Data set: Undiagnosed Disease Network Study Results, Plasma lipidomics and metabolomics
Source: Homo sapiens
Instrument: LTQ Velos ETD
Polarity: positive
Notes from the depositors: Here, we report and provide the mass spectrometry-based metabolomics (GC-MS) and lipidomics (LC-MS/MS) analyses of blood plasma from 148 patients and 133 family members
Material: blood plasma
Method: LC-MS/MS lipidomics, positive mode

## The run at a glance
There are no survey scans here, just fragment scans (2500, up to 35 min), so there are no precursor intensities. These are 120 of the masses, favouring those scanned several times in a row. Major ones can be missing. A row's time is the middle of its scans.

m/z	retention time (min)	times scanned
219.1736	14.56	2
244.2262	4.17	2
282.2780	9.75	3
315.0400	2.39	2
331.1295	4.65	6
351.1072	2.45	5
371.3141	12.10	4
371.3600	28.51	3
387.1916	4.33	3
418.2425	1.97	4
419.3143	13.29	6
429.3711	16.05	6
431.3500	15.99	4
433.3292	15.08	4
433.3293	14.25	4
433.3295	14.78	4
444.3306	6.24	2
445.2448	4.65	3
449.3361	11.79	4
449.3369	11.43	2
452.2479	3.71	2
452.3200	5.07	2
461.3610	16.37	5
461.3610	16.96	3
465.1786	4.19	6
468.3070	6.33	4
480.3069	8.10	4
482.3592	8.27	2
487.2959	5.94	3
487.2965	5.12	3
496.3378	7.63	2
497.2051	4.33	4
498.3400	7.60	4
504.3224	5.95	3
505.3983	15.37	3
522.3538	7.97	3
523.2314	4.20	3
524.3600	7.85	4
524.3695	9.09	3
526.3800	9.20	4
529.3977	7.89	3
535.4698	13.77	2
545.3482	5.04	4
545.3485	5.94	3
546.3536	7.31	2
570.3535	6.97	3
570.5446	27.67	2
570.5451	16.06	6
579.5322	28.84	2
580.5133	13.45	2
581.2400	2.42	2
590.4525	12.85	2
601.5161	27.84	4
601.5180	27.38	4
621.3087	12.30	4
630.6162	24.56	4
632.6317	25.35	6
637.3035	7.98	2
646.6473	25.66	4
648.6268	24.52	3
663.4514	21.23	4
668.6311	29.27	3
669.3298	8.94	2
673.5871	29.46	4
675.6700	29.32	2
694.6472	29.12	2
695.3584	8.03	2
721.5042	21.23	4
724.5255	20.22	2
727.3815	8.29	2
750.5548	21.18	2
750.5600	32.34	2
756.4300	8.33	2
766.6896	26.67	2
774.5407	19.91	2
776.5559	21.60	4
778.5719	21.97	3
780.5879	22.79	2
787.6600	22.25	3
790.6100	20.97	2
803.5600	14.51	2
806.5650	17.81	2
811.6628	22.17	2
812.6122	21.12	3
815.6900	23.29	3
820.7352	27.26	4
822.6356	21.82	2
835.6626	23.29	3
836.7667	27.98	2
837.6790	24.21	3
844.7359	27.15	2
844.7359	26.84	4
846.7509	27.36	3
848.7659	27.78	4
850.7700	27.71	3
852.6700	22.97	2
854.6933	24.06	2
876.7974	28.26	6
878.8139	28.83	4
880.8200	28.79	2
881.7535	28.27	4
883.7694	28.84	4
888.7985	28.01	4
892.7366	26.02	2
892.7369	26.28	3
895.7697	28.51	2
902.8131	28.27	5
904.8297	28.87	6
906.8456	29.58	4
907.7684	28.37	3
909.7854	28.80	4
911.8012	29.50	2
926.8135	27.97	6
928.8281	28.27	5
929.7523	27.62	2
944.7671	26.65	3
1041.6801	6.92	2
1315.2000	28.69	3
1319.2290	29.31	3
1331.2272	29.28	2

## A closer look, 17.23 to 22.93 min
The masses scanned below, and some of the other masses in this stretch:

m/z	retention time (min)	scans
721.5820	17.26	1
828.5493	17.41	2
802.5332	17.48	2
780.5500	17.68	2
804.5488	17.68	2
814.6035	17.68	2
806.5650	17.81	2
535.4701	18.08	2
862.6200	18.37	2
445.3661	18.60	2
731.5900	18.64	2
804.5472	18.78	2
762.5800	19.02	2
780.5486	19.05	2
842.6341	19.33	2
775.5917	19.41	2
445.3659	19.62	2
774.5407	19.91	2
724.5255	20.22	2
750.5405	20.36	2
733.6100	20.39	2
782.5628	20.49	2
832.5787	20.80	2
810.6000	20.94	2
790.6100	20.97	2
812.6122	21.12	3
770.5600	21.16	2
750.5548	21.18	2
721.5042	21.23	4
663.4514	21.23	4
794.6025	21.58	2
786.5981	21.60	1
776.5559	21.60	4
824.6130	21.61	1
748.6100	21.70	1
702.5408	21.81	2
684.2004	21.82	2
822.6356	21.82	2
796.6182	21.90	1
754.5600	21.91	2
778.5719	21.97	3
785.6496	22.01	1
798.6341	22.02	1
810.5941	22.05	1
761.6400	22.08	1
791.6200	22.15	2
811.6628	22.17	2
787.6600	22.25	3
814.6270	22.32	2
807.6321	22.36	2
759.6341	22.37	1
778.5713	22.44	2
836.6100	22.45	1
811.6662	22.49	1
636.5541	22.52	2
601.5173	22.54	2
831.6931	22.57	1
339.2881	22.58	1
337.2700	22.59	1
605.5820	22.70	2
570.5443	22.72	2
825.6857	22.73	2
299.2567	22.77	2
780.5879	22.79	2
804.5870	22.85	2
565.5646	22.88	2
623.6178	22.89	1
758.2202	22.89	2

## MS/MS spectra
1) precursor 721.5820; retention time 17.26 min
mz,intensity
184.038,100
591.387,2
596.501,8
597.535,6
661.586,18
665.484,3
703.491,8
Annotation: Candidate ion formulas, none certain: C39H82N2O7P+, score 0.68. If right, neutral C39H81N2O7P, [M+H]+. Assuming C39H82N2O7P+: fragment formulas: 597.535 C37H74O3P+, 596.501 C32H71NO6P+.

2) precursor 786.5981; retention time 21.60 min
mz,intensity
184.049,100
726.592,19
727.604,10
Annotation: Best ion formula, uncertain: C44H85NO8P+. Likely class: Glycerophospholipids.

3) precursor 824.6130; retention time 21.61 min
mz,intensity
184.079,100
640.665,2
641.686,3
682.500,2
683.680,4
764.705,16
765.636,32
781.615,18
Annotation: Best ion formula, uncertain: C47H87NO8P+. A better scan would help confirm this. Much of the strong signal is not assigned to this ion.

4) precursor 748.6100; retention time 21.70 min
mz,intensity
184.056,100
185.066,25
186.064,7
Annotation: Best ion formula, uncertain: C42H85NO7P+. The selected precursor is its M+2 isotope peak.

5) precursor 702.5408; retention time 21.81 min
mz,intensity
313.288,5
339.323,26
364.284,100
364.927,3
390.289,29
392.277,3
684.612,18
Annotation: Best ion formula, uncertain: C39H77NO7P+. Likely class: Glycerophospholipids. A better scan would help confirm this.
Peak assignments: m/z 364.284 C22H38NO3+; m/z 313.288 C23H37+

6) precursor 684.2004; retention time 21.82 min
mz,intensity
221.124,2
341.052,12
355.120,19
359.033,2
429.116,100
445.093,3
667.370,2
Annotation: Likely siloxane background ion. A better scan would help confirm this.

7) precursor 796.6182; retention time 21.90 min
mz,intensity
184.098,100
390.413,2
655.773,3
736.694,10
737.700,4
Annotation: Best ion formula, uncertain: C46H87NO7P+.

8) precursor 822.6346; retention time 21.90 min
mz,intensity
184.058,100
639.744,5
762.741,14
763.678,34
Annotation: Best ion formula, uncertain: C48H89NO7P+. A better scan would help confirm this.

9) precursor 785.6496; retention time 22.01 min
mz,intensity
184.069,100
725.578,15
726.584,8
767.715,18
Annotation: Ion formula C45H90N2O6P+; adduct and structure open.

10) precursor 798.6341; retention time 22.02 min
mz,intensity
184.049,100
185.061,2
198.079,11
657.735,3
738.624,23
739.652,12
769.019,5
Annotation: Best ion formula, uncertain: C46H89NO7P+. A better scan would help confirm this.

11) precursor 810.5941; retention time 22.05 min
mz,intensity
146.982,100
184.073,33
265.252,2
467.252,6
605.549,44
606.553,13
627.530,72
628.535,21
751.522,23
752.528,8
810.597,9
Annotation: Ion formula C44H86NNaO8P+; adduct and structure open. A better scan would help confirm this.
Peak assignments: m/z 810.597 C44H86NNaO8P+ (precursor); m/z 751.522 C41H77NaO8P+ (loss of C3H9N); m/z 627.530 C39H72NaO4+ (loss of C5H14NO4P); m/z 605.549 C39H73O4+; m/z 467.252 C23H41NaO6P+; m/z 146.982 C2H5NaO4P+

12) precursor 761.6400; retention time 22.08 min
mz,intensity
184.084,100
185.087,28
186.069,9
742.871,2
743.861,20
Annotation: Best ion formula, uncertain: C43H88N2O6P+. The selected precursor is its M+2 isotope peak.

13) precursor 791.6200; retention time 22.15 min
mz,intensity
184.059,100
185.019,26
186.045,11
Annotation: Best ion formula, uncertain: C47H84NO8+. The selected precursor is its M+1 isotope peak.

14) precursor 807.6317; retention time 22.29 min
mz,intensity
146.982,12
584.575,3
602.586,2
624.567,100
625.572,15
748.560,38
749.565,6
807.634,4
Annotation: A weak lead: SM 40:2;O2, C45H89N2O6P, [M+Na]+.
Peak assignments: m/z 807.634 C45H89N2NaO6P+ (precursor); m/z 748.560 C42H80NNaO6P+ (loss of C3H9N); m/z 146.982 C2H5NaO4P+

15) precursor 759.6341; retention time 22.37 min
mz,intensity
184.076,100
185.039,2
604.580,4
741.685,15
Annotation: Probably SM 38:1;O2, C43H87N2O6P, as [M+H]+.

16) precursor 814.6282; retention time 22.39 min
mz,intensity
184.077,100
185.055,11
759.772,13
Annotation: Ion formula C46H89NO8P+; adduct and structure open.

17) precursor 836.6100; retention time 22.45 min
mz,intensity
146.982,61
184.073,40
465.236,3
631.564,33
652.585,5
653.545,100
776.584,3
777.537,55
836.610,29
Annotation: A weak lead: PC 38:2, C46H88NO8P, [M+Na]+. This ion alone may not settle the call.
Peak assignments: m/z 836.610 C46H88NNaO8P+ (precursor); m/z 777.537 C43H79NaO8P+ (loss of C3H9N); m/z 631.564 C41H75O4+; m/z 146.982 C2H5NaO4P+

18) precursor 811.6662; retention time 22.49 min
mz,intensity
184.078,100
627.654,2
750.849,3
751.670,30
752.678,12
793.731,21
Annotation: Best ion formula, uncertain: C47H92N2O6P+. Much of the strong signal is not assigned to this ion.

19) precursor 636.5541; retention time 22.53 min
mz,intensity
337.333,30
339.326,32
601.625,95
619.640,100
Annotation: Likely inorganic or metal-containing ion.

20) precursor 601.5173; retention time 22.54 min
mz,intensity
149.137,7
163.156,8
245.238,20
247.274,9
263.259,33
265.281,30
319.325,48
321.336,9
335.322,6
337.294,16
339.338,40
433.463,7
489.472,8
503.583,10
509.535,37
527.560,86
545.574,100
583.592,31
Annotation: Best ion formula, uncertain: C39H69O4+. A better scan would help confirm this. Much of the strong signal is not assigned to this ion.

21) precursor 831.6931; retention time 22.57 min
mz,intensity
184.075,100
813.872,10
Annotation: Likely formula C47H95N2O7P ([M+H]+, ion C47H96N2O7P+). A better scan would help confirm this.
Peak assignments: m/z 184.075 C12H10NO+

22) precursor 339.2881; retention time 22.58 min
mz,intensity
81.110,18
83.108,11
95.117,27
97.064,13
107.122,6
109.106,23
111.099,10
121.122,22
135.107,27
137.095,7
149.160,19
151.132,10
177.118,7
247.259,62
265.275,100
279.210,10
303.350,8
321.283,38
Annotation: Best ion formula, uncertain: C21H39O3+.

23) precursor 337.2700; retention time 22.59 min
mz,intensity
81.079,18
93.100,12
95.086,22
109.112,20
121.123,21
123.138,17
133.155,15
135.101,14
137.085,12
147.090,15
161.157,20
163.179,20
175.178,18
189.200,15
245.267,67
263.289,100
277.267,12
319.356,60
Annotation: By mass alone: 135.101 C6H15O3+, 95.086 C7H11+.

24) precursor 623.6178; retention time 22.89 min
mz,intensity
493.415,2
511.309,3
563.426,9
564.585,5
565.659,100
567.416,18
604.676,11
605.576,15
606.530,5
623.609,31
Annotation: Likely inorganic or metal-containing ion. A better scan would help confirm this.

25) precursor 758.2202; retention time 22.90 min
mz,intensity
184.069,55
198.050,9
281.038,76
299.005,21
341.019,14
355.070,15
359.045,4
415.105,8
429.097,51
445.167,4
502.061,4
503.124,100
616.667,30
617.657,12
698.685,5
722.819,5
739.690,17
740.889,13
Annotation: Likely siloxane background ion. A better scan would help confirm this.

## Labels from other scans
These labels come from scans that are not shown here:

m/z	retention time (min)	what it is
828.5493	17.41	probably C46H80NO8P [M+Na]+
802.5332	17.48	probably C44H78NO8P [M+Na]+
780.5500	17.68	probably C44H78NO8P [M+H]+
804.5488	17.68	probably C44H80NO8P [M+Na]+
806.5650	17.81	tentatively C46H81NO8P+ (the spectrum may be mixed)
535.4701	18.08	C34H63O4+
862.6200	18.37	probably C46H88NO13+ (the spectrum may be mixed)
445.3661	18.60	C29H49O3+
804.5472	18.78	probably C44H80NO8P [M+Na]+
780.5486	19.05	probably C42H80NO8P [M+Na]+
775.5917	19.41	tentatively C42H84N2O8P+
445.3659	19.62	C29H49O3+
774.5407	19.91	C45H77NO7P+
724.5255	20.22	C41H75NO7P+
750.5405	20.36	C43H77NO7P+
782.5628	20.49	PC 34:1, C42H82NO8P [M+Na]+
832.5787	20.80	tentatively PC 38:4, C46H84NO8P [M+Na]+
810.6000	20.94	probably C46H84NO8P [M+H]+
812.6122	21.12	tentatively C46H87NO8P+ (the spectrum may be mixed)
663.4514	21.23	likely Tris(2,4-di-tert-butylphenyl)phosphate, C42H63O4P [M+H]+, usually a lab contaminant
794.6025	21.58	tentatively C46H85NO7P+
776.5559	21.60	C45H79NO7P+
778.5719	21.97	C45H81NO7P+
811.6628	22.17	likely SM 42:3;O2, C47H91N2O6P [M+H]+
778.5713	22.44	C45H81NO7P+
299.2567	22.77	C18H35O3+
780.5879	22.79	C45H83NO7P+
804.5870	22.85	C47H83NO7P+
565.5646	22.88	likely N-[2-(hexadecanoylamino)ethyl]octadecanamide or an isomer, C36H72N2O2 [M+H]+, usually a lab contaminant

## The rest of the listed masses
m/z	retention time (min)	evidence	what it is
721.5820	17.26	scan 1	unknown
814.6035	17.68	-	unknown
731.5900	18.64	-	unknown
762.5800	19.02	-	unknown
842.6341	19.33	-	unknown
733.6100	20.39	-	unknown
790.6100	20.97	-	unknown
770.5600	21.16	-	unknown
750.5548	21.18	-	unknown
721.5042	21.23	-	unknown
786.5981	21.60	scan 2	tentatively C44H85NO8P+
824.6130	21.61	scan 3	tentatively C47H87NO8P+ (the spectrum may be mixed)
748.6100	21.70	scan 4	perhaps an isotope peak of C42H85NO7P+
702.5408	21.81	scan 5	tentatively C39H77NO7P+
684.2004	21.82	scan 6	probably a siloxane background ion
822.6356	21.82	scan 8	tentatively C48H89NO7P+
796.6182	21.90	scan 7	tentatively C46H87NO7P+
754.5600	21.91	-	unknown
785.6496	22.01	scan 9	probably C45H90N2O6P+
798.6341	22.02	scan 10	tentatively C46H89NO7P+
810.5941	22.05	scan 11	probably C44H86NNaO8P+
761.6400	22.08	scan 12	perhaps an isotope peak of C43H88N2O6P+
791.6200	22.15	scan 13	perhaps an isotope peak of C47H84NO8+
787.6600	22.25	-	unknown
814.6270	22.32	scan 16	probably C46H89NO8P+
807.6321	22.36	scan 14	tentatively SM 40:2;O2, C45H89N2O6P [M+Na]+
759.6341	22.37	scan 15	likely SM 38:1;O2, C43H87N2O6P [M+H]+
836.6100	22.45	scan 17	tentatively PC 38:2, C46H88NO8P [M+Na]+
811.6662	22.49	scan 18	tentatively C47H92N2O6P+ (the spectrum may be mixed)
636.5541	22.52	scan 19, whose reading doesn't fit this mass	unknown
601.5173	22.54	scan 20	tentatively C39H69O4+ (the spectrum may be mixed)
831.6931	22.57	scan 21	probably C47H95N2O7P [M+H]+
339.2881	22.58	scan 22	tentatively C21H39O3+
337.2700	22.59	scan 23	unknown
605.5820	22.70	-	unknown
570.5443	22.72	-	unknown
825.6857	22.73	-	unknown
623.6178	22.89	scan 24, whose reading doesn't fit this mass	unknown
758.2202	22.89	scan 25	probably a siloxane background ion